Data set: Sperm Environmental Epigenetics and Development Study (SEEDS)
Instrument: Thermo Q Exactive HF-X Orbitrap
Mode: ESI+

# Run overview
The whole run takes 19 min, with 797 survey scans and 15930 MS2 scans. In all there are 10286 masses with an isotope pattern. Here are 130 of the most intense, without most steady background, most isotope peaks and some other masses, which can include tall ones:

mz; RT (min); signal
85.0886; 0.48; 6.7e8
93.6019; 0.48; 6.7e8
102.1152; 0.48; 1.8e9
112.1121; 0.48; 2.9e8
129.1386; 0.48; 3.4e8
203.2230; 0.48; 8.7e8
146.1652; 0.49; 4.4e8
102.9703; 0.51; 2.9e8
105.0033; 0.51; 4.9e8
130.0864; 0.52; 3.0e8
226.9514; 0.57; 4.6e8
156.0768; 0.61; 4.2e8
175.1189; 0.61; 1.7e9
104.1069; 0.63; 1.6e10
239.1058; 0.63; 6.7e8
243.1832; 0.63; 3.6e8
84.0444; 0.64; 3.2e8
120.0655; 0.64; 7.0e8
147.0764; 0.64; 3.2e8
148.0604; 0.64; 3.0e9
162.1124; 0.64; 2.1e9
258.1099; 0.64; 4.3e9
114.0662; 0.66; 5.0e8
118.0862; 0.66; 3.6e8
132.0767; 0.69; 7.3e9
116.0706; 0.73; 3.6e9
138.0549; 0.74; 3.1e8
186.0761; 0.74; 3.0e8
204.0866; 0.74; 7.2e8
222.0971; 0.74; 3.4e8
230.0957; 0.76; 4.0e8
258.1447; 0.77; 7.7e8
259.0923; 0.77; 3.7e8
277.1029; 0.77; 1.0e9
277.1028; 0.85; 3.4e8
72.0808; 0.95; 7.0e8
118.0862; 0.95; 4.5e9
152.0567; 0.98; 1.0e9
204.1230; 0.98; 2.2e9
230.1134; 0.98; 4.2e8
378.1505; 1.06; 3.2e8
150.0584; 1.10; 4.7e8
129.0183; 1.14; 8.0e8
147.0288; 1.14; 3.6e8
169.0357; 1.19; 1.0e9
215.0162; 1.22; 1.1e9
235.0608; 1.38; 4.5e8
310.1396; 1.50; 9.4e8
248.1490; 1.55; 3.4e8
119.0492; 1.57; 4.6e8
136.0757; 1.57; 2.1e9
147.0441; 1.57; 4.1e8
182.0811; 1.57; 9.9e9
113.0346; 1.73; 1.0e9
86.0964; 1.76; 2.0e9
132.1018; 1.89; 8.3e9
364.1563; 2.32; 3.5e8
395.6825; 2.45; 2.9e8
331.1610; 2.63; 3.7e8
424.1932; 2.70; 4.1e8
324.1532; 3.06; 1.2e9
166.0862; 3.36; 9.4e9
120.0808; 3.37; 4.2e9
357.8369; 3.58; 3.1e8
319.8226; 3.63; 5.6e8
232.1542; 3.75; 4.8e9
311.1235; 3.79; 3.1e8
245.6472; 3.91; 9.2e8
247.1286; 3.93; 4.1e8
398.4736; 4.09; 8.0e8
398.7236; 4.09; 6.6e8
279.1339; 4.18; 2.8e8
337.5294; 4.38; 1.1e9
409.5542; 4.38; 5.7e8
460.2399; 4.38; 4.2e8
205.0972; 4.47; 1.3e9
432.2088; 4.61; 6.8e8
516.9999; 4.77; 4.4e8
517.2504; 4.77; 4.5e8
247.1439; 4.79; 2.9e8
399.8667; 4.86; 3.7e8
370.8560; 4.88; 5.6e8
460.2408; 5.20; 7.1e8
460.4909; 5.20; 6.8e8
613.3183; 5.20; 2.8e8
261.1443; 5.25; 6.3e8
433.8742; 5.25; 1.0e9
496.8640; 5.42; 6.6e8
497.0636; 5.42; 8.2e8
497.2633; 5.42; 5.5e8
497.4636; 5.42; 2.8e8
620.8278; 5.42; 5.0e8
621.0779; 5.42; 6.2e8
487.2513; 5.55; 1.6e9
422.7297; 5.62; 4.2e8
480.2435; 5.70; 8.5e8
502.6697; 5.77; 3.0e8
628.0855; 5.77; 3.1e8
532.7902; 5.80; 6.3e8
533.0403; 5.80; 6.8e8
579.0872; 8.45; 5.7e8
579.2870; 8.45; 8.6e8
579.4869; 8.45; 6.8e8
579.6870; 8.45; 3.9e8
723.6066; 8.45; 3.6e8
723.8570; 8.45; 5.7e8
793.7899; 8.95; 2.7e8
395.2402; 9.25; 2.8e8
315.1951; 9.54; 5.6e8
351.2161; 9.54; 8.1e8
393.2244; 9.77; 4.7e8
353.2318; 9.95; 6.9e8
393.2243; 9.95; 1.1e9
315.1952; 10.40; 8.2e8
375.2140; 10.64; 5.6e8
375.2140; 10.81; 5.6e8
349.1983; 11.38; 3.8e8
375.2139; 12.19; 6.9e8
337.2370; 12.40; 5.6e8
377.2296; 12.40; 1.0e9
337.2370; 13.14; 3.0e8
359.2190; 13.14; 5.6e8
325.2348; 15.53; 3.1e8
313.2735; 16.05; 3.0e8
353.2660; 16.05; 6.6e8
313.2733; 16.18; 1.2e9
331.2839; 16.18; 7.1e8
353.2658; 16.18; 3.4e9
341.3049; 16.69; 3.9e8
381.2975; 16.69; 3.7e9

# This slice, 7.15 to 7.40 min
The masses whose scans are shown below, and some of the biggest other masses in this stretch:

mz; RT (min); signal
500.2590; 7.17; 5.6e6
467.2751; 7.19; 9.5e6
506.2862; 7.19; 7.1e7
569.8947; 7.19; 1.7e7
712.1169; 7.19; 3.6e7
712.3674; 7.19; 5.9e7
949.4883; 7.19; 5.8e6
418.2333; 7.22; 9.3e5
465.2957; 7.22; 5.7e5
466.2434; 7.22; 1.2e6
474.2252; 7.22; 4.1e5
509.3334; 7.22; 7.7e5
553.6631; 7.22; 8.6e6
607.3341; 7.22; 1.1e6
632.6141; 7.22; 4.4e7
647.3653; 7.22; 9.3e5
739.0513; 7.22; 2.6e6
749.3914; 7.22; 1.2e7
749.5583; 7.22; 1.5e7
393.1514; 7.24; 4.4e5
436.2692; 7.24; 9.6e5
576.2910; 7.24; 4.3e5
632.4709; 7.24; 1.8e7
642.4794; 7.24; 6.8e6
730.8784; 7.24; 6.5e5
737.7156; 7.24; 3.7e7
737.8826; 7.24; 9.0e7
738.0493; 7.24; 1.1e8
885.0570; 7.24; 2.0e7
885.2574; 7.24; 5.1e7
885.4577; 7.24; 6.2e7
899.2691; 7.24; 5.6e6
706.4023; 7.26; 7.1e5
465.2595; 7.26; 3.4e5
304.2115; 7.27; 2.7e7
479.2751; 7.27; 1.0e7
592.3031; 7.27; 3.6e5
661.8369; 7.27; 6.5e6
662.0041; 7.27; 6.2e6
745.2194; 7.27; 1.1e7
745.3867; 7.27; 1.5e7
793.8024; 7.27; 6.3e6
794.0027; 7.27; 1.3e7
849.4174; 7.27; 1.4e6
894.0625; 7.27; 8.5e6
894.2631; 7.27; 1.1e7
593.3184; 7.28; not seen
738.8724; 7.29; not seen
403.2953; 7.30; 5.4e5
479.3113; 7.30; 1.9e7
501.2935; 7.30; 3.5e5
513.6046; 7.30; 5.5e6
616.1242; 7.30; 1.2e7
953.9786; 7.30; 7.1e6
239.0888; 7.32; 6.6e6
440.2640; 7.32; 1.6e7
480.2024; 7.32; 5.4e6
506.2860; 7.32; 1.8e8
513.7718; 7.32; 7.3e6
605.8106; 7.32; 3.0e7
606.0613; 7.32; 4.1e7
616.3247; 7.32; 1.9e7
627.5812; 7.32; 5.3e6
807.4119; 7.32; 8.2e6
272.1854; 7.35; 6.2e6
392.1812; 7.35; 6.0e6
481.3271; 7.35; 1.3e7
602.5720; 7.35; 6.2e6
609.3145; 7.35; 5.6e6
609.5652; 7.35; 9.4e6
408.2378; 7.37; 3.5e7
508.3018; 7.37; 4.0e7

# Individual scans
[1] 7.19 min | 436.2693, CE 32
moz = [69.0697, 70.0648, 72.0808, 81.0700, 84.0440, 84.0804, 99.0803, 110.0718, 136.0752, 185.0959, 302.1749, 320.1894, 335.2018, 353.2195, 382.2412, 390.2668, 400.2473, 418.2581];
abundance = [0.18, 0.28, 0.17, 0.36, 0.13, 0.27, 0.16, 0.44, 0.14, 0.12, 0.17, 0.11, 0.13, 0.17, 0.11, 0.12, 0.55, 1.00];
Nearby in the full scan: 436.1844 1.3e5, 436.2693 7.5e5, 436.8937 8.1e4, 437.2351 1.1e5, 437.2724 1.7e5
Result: Mass differences fit H2O to 418.2581. By mass alone: 99.0803 C6H11O+, 84.0804 C5H10N+, 84.0440 C4H6NO+, 81.0700 C6H9+, 72.0808 C4H10N+, 70.0648 C4H8N+, 69.0697 C5H9+.

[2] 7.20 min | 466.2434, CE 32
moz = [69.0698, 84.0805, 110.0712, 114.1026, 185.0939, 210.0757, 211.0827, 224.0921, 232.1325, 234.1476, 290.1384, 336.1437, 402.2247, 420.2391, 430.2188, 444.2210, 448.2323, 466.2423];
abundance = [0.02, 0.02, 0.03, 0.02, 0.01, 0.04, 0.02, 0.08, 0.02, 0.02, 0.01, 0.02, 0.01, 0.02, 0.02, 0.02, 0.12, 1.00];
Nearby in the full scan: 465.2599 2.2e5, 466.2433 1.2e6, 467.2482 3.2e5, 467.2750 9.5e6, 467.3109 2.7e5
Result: Mass differences fit H2O to 448.2323, CH2O2 to 420.2391. By mass alone: 114.1026 C5H12N3+, 110.0712 C5H8N3+, 84.0805 C5H10N+, 69.0698 C5H9+.

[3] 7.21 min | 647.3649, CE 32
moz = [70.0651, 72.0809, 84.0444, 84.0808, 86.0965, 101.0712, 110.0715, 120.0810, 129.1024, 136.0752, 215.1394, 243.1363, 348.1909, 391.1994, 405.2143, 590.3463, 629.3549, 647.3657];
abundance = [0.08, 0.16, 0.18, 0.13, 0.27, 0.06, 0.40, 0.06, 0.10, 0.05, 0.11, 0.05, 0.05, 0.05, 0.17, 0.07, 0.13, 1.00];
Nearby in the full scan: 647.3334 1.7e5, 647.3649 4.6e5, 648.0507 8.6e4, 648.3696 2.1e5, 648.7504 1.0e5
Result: Mass differences fit H2O to 629.3549. By mass alone: 129.1024 C6H13N2O+, 120.0810 C8H10N+, 110.0715 C5H8N3+, 101.0712 C4H9N2O+, 86.0965 C5H12N+, 84.0808 C5H10N+, 84.0444 C4H6NO+, 72.0809 C4H10N+, 70.0651 C4H8N+. Candidate ion formulas, none certain: C33H51N4O9+, score 0.18. The spectrum may be mixed.

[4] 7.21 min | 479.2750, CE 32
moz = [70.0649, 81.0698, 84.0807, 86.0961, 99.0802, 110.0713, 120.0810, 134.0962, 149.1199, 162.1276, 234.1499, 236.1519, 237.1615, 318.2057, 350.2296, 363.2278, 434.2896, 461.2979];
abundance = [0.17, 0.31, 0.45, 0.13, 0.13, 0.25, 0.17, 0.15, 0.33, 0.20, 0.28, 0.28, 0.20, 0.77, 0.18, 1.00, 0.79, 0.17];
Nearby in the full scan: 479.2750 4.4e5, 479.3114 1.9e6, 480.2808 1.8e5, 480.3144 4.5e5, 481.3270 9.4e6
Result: Tentative composition C25H39N2O7+. This scan alone may not settle the call. Confidence 0.73. The spectrum may be mixed.
Annotated peaks:
- 363.2278 C20H31N2O4+ loss of C5H8O3
- 318.2057 C19H28NO3+ loss of C6H11NO4
- 236.1519 C13H20N2O2+•
- 234.1499 C14H20NO2+
- 162.1276 C11H16N+
- 149.1199 C10H15N+•
- 134.0962 C9H12N+
- 120.0810 C8H10N+
- 99.0802 C6H11O+
- 86.0961 C5H12N+
- 84.0807 C5H10N+
- 81.0698 C6H9+
- 70.0649 C4H8N+

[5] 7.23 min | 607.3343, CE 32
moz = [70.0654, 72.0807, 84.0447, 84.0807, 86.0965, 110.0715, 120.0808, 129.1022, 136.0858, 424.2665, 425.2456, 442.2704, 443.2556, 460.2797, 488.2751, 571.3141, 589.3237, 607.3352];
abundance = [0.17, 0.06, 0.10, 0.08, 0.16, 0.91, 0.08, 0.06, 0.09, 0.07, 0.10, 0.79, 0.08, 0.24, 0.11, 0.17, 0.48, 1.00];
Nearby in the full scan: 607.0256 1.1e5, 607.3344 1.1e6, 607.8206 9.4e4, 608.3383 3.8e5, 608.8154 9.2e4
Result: Mass differences fit H2O to 589.3237, 2 H2O to 571.3141. By mass alone: 129.1022 C6H13N2O+, 120.0808 C8H10N+, 110.0715 C5H8N3+, 86.0965 C5H12N+, 84.0807 C5H10N+, 84.0447 C4H6NO+, 72.0807 C4H10N+, 70.0654 C4H8N+. Candidate ion formulas, none certain: C30H47N4O9+, score 0.44.

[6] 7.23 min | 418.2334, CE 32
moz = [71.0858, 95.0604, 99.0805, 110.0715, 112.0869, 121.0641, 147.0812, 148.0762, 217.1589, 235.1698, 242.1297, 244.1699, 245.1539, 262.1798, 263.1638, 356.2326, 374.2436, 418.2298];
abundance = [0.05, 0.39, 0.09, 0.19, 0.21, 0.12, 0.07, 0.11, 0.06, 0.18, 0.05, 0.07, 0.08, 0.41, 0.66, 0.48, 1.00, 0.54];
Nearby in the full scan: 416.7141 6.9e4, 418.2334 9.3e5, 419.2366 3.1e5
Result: Mass differences fit CO2 to 374.2436. Candidate ion formulas, none certain: C22H32N3O5+, score 0.76. If right, neutral C22H31N3O5, [M+H]+. If C22H32N3O5+: fragment formulas: 374.2436 C21H32N3O3+, 356.2326 C21H30N3O2+, 263.1638 C16H23O3+, 262.1798 C16H24NO2+, 245.1539 C16H21O2+, 244.1699 C16H22NO+, 242.1297 C14H16N3O+, 235.1698 C15H23O2+, 217.1589 C15H21O+, 148.0762 C9H10NO+, 147.0812 C10H11O+, 121.0641 C8H9O+, 112.0869 C5H10N3+, 110.0715 C5H8N3+, 99.0805 C6H11O+, 95.0604 C5H7N2+, 71.0858 C5H11+.

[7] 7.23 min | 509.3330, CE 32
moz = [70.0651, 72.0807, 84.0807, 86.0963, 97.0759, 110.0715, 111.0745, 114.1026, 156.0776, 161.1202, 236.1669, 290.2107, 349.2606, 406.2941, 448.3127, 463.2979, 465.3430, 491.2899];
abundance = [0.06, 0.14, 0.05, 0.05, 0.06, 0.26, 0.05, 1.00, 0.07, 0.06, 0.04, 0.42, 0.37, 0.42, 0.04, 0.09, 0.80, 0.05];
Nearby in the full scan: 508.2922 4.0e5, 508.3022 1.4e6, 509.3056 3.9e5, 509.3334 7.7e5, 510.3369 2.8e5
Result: Mass differences fit CO2 to 465.3430. By mass alone: 114.1026 C5H12N3+, 110.0715 C5H8N3+, 97.0759 C5H9N2+, 86.0963 C5H12N+, 72.0807 C4H10N+, 70.0651 C4H8N+. Candidate ion formulas, none certain: C26H45N4O6+, score 0.10.

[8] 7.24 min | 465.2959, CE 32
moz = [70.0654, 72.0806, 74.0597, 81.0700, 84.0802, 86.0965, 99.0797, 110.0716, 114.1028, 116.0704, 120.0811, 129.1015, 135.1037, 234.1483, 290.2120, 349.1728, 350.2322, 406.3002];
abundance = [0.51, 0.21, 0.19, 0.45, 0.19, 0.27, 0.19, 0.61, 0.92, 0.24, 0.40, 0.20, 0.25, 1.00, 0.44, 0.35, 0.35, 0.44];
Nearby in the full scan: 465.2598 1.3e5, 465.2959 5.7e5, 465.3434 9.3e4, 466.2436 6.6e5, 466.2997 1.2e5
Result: By mass alone: 120.0811 C8H10N+, 116.0704 C5H10NO2+, 114.1028 C5H12N3+, 110.0716 C5H8N3+, 86.0965 C5H12N+, 84.0802 C5H10N+, 81.0700 C6H9+, 74.0597 C3H8NO+, 72.0806 C4H10N+, 70.0654 C4H8N+. The spectrum may be mixed.

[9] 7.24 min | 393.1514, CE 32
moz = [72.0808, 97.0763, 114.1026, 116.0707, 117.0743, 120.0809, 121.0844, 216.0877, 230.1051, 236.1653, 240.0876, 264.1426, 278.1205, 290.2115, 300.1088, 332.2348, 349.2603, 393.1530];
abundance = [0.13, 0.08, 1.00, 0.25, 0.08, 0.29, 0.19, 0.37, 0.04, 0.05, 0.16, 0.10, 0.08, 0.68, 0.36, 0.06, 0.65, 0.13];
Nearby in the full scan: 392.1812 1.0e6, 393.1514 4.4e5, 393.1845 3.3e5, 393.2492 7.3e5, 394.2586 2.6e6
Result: Tentatively COC(=O)NC(C(=O)OC)C(O)Cc1c(C)nc2n(C)c3nc[nH]c3c(=O)n12 (C16H20N6O6, [M+H]+). This scan alone may not settle the call. Confidence 0.61. The spectrum may be mixed.
Chance of each structure for C16H20N6O6 [M+H]+:
- COC(=O)NC(C(=O)OC)C(O)Cc1c(C)nc2n(C)c3nc[nH]c3c(=O)n12: 0.61
- none of these: 0.39
Annotated peaks:
- 393.1530 C16H21N6O6+ (precursor)
- 300.1088 C14H14N5O3+ loss of C2H7NO3
- 120.0809 C8H10N+
- 116.0707 C5H10NO2+
- 114.1026 C5H12N3+
- 97.0763 C5H9N2+
- 72.0808 C4H10N+

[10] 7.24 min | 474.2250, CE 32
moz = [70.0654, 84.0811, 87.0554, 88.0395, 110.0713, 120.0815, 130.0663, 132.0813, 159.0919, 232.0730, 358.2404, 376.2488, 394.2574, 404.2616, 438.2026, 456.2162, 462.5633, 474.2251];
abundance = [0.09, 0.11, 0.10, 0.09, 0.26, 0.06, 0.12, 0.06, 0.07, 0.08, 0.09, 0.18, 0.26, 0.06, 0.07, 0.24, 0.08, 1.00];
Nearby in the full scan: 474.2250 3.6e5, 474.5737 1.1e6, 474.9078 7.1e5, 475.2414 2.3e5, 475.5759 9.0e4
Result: Ion formula C24H37KNO6+; adduct and structure open. This ion alone may not settle the call. The spectrum may be mixed.

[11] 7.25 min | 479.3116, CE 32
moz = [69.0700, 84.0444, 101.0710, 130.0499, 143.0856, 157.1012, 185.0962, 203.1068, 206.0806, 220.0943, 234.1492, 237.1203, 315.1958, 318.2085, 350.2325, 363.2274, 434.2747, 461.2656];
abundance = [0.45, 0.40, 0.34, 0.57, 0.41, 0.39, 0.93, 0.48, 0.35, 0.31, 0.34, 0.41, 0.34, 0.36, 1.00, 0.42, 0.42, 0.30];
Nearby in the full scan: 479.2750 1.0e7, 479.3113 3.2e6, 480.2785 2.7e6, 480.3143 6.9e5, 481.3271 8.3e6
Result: Ion formula C26H43N2O6+; adduct and structure open. This scan alone may not settle the call. Confidence 0.91. The spectrum may be mixed.
Annotated peaks:
- 363.2274 C20H31N2O4+ loss of C6H12O2
- 350.2325 C20H32NO4+ loss of C6H11NO2
- 315.1958 C20H27O3+ loss of C6H16N2O3
- 234.1492 C14H20NO2+
- 206.0806 C11H12NO3+
- 203.1068 C13H15O2+
- 185.0962 C13H13O+
- 157.1012 C12H13+
- 143.0856 C11H11+
- 130.0499 C5H8NO3+
- 101.0710 C4H9N2O+
- 84.0444 C4H6NO+
- 69.0700 C5H9+

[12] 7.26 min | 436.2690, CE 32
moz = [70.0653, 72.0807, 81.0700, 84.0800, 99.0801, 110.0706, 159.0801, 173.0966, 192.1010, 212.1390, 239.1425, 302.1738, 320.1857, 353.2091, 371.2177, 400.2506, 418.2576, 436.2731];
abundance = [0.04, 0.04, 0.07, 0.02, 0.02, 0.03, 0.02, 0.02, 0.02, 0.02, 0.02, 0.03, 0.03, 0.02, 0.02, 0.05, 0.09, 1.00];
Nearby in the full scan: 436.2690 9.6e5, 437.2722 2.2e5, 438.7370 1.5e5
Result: Mass differences fit H2O to 418.2576. By mass alone: 81.0700 C6H9+, 72.0807 C4H10N+, 70.0653 C4H8N+.

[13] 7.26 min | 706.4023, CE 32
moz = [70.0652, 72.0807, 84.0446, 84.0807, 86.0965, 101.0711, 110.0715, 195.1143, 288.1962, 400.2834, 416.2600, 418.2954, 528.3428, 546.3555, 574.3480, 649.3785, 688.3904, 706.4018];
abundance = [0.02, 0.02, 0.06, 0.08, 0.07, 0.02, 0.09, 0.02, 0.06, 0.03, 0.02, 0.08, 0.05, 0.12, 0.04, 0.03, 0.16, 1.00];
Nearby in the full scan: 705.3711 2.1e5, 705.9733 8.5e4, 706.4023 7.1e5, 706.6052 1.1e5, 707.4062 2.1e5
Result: By mass alone: 110.0715 C5H8N3+, 101.0711 C4H9N2O+, 86.0965 C5H12N+, 84.0807 C5H10N+, 84.0446 C4H6NO+, 72.0807 C4H10N+, 70.0652 C4H8N+.

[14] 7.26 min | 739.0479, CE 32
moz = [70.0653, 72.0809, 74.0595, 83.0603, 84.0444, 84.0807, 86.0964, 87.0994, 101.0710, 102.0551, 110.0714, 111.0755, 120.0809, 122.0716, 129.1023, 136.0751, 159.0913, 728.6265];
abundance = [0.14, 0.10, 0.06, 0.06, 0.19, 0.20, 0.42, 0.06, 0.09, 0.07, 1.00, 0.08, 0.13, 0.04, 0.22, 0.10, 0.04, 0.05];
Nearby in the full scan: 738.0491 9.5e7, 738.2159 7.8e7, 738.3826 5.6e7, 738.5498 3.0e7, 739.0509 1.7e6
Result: By mass alone: 129.1023 C6H13N2O+, 120.0809 C8H10N+, 110.0714 C5H8N3+, 102.0551 C4H8NO2+, 101.0710 C4H9N2O+, 86.0964 C5H12N+, 84.0807 C5H10N+, 84.0444 C4H6NO+, 83.0603 C4H7N2+, 74.0595 C3H8NO+, 72.0809 C4H10N+, 70.0653 C4H8N+. The spectrum may be mixed.

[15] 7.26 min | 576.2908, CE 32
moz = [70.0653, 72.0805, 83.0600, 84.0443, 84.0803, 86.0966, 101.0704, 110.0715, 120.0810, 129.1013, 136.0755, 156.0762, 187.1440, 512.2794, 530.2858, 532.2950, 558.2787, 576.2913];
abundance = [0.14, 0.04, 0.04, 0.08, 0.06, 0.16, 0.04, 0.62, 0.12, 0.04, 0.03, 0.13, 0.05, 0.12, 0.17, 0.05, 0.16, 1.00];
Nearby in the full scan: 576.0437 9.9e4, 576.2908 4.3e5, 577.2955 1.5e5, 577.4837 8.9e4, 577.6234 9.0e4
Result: Mass differences fit CH2O2 to 530.2858. By mass alone: 136.0755 C8H10NO+, 120.0810 C8H10N+, 110.0715 C5H8N3+, 86.0966 C5H12N+, 84.0803 C5H10N+, 84.0443 C4H6NO+, 83.0600 C4H7N2+, 72.0805 C4H10N+, 70.0653 C4H8N+.

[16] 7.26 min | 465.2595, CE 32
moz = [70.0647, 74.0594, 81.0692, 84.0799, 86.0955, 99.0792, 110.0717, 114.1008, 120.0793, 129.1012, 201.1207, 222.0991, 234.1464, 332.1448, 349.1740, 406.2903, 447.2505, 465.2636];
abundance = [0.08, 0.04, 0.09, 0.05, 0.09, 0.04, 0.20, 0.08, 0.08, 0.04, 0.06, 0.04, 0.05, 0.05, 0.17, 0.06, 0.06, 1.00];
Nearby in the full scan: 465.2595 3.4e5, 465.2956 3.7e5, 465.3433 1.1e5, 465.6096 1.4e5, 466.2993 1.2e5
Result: Mass differences fit H2O to 447.2505. By mass alone: 110.0717 C5H8N3+, 70.0647 C4H8N+. The spectrum may be mixed.

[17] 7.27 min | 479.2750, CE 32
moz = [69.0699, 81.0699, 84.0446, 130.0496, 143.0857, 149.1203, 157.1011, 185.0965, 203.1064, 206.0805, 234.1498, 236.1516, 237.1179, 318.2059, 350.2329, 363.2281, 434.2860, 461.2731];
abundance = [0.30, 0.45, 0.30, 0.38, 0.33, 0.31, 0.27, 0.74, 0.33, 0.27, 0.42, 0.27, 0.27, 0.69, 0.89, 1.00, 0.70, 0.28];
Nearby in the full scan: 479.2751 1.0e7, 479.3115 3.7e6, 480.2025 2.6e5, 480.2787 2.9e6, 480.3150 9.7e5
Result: Tentative composition C25H39N2O7+. Confidence 0.74.
Annotated peaks:
- 363.2281 C20H31N2O4+ loss of C5H8O3
- 350.2329 C20H32NO4+ loss of C5H7NO3
- 318.2059 C19H28NO3+ loss of C6H11NO4
- 236.1516 C13H20N2O2+•
- 234.1498 C14H20NO2+
- 206.0805 C11H12NO3+
- 203.1064 C13H15O2+
- 185.0965 C13H13O+
- 157.1011 C12H13+
- 149.1203 C10H15N+•
- 143.0857 C11H11+
- 130.0496 C5H8NO3+
- 84.0446 C4H6NO+
- 81.0699 C6H9+
- 69.0699 C5H9+

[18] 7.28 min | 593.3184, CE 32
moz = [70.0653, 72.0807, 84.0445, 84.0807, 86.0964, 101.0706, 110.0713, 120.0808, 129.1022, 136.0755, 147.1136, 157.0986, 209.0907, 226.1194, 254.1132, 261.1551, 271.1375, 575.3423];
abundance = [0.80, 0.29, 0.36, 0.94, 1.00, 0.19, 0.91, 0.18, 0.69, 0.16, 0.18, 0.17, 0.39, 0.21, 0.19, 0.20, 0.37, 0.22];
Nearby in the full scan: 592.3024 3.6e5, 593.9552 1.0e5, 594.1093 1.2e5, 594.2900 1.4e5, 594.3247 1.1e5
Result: By mass alone: 136.0755 C8H10NO+, 129.1022 C6H13N2O+, 120.0808 C8H10N+, 110.0713 C5H8N3+, 101.0706 C4H9N2O+, 86.0964 C5H12N+, 84.0807 C5H10N+, 84.0445 C4H6NO+, 72.0807 C4H10N+, 70.0653 C4H8N+. Candidate ion formulas, none certain: C29H45N4O9+, score 0.09.

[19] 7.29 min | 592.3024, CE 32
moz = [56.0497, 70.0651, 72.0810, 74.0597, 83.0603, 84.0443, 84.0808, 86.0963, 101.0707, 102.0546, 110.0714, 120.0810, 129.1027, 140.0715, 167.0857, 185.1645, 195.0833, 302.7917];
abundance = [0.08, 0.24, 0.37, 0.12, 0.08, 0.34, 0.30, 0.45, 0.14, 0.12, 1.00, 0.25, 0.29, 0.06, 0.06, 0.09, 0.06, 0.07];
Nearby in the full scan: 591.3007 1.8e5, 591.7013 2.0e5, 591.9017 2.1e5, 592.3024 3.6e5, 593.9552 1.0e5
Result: By mass alone: 129.1027 C6H13N2O+, 120.0810 C8H10N+, 110.0714 C5H8N3+, 102.0546 C4H8NO2+, 101.0707 C4H9N2O+, 86.0963 C5H12N+, 84.0808 C5H10N+, 84.0443 C4H6NO+, 83.0603 C4H7N2+, 74.0597 C3H8NO+, 72.0810 C4H10N+, 70.0651 C4H8N+, 56.0497 C3H6N+. Candidate ion formulas, none certain: C33H42N3O7+, score 0.11. The spectrum may be mixed.

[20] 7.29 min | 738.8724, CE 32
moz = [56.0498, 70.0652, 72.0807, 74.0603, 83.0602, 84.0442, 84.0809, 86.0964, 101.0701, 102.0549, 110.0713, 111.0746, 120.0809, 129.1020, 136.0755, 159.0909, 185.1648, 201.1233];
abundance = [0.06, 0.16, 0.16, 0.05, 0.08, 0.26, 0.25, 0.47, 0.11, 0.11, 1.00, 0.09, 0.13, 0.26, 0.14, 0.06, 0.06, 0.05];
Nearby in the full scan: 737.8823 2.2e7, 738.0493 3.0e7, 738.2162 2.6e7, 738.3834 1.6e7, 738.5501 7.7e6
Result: By mass alone: 136.0755 C8H10NO+, 129.1020 C6H13N2O+, 120.0809 C8H10N+, 110.0713 C5H8N3+, 102.0549 C4H8NO2+, 86.0964 C5H12N+, 84.0809 C5H10N+, 84.0442 C4H6NO+, 83.0602 C4H7N2+, 74.0603 C3H8NO+, 72.0807 C4H10N+, 70.0652 C4H8N+, 56.0498 C3H6N+.

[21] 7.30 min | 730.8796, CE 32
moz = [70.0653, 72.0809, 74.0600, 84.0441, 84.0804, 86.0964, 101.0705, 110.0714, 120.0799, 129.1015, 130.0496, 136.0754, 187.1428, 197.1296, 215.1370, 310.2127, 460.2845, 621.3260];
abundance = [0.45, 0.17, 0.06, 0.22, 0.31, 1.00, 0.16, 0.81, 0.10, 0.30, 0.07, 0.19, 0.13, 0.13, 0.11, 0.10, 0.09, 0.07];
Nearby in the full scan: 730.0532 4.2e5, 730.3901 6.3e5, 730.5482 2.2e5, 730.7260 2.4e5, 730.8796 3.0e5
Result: By mass alone: 130.0496 C5H8NO3+, 110.0714 C5H8N3+, 101.0705 C4H9N2O+, 86.0964 C5H12N+, 84.0804 C5H10N+, 84.0441 C4H6NO+, 74.0600 C3H8NO+, 72.0809 C4H10N+, 70.0653 C4H8N+. The spectrum may be mixed.

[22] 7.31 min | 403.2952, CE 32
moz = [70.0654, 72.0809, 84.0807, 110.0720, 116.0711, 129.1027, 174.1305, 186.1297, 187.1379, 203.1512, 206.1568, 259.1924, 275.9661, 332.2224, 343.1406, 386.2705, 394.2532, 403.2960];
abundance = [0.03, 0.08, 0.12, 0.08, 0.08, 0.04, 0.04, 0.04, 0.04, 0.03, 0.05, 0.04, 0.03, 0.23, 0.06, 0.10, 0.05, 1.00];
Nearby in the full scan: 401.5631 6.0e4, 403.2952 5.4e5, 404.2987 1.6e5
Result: Tentative composition C24H39N2O3+. Confidence 0.79.
Annotated peaks:
- 403.2960 C24H39N2O3+ (precursor)
- 386.2705 C24H36NO3+ loss of NH3
- 332.2224 C20H30NO3+ loss of C4H9N
- 259.1924 C17H25NO+•
- 129.1027 C6H13N2O+
- 116.0711 C5H10NO2+
- 84.0807 C5H10N+
- 72.0809 C4H10N+
- 70.0654 C4H8N+

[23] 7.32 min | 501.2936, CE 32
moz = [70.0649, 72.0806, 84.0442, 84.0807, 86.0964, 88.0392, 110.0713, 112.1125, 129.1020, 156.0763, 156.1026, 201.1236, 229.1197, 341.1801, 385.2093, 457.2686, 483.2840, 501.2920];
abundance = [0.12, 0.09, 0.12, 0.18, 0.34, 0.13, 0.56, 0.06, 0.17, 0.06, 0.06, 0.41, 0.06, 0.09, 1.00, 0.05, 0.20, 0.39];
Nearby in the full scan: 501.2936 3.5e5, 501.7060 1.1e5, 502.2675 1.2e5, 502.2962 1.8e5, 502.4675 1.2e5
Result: Ion formula C26H42N2NaO6+; adduct and structure open. This ion alone may not settle the call. Confidence 0.91.
Annotated peaks:
- 501.2920 C26H42N2NaO6+ (precursor)
- 483.2840 C26H40N2NaO5+ loss of H2O
- 385.2093 C20H30N2NaO4+ loss of C6H12O2
- 229.1197 C13H18NaO2+
- 201.1236 C9H17N2O3+
- 156.1026 C8H14NO2+
- 129.1020 C6H13N2O+
- 112.1125 C7H14N+
- 88.0392 C3H6NO2+
- 86.0964 C5H12N+
- 84.0807 C5H10N+
- 84.0442 C4H6NO+
- 72.0806 C4H10N+
- 70.0649 C4H8N+

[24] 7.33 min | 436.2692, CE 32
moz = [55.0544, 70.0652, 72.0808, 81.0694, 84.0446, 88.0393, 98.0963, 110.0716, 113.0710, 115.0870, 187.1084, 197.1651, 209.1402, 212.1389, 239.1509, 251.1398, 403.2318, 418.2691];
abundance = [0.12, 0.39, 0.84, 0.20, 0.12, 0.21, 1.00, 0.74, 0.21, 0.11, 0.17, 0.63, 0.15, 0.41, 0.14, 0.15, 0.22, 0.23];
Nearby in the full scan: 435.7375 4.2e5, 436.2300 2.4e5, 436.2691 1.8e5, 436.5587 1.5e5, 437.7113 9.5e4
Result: Ion formula C24H38NO6+; adduct and structure open. This scan alone may not settle the call. Confidence 0.97. The spectrum may be mixed.
Annotated peaks:
- 239.1509 C13H21NO3+•
- 209.1402 C12H19NO2+•
- 98.0963 C6H12N+
- 88.0393 C3H6NO2+
- 84.0446 C4H6NO+
- 81.0694 C6H9+
- 72.0808 C4H10N+
- 70.0652 C4H8N+
- 55.0544 C4H7+

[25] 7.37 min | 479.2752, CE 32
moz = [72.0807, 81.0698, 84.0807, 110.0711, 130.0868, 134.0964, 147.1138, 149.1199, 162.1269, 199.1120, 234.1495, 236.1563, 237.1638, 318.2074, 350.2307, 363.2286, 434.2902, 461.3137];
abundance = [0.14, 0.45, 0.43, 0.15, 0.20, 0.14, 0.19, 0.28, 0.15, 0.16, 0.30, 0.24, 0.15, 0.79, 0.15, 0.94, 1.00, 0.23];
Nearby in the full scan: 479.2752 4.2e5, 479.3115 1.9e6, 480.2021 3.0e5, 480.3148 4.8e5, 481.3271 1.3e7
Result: Tentative composition C25H39N2O7+. This scan alone may not settle the call. Confidence 0.73. The spectrum may be mixed.
Annotated peaks:
- 363.2286 C20H31N2O4+ loss of C5H8O3
- 318.2074 C19H28NO3+ loss of C6H11NO4
- 237.1638 C18H21+
- 236.1563 C18H20+•
- 234.1495 C14H20NO2+
- 199.1120 C14H15O+
- 162.1269 C11H16N+
- 149.1199 C10H15N+•
- 147.1138 C6H15N2O2+
- 134.0964 C9H12N+
- 130.0868 C6H12NO2+
- 84.0807 C5H10N+
- 81.0698 C6H9+
- 72.0807 C4H10N+

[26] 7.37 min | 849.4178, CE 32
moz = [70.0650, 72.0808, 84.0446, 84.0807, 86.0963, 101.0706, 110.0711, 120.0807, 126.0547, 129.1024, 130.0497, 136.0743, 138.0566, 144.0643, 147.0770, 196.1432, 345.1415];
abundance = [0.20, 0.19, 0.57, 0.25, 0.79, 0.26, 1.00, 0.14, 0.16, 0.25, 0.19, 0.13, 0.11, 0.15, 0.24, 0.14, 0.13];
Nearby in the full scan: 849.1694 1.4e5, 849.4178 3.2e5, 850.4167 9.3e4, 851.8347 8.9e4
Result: By mass alone: 147.0770 C5H11N2O3+, 130.0497 C5H8NO3+, 129.1024 C6H13N2O+, 126.0547 C6H8NO2+, 120.0807 C8H10N+, 110.0711 C5H8N3+, 101.0706 C4H9N2O+, 86.0963 C5H12N+, 84.0807 C5H10N+, 84.0446 C4H6NO+, 72.0808 C4H10N+, 70.0650 C4H8N+.

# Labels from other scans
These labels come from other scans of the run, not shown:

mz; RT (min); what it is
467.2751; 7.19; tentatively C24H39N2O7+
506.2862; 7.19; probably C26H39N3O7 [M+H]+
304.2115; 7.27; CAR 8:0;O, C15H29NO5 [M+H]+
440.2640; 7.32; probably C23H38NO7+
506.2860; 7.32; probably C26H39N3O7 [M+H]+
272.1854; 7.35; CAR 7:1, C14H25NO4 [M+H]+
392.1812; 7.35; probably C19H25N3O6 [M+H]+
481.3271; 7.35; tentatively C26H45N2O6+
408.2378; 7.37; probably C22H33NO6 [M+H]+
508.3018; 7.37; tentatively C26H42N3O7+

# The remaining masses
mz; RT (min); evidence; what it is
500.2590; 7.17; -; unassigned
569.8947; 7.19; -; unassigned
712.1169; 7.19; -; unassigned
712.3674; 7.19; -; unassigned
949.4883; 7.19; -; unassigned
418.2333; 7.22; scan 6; unassigned
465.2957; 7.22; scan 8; unassigned
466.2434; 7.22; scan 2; unassigned
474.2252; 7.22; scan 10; probably C24H37KNO6+ (the spectrum may be mixed)
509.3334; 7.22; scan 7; unassigned
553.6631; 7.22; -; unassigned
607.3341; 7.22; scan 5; unassigned
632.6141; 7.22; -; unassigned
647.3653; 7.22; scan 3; unassigned
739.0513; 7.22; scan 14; unassigned
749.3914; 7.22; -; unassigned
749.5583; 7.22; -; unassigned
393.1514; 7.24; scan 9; tentatively COC(=O)NC(C(=O)OC)C(O)Cc1c(C)nc2n(C)c3nc[nH]c3c(=O)n12, C16H20N6O6 [M+H]+ (the spectrum may be mixed)
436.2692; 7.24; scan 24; probably C24H38NO6+ (the spectrum may be mixed)
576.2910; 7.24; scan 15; unassigned
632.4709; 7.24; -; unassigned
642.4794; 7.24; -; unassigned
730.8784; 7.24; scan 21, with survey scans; probably an isotope peak of 730.3771
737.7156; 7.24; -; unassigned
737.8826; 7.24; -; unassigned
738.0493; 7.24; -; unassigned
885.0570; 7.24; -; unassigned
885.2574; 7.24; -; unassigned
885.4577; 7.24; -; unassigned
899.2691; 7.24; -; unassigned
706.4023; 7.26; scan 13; unassigned
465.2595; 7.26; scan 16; unassigned
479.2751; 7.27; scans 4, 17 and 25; tentatively C25H39N2O7+ (the spectrum may be mixed)
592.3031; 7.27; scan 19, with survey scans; probably an isotope peak of 591.8026
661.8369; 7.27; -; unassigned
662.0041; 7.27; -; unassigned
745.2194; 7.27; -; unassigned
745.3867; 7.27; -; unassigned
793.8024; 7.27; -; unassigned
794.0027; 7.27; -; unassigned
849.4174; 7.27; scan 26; unassigned
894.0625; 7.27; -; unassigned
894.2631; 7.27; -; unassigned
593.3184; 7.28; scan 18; unassigned
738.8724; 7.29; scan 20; unassigned
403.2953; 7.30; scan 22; tentatively C24H39N2O3+
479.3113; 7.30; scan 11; probably C26H43N2O6+ (the spectrum may be mixed)
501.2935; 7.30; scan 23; probably C26H42N2NaO6+
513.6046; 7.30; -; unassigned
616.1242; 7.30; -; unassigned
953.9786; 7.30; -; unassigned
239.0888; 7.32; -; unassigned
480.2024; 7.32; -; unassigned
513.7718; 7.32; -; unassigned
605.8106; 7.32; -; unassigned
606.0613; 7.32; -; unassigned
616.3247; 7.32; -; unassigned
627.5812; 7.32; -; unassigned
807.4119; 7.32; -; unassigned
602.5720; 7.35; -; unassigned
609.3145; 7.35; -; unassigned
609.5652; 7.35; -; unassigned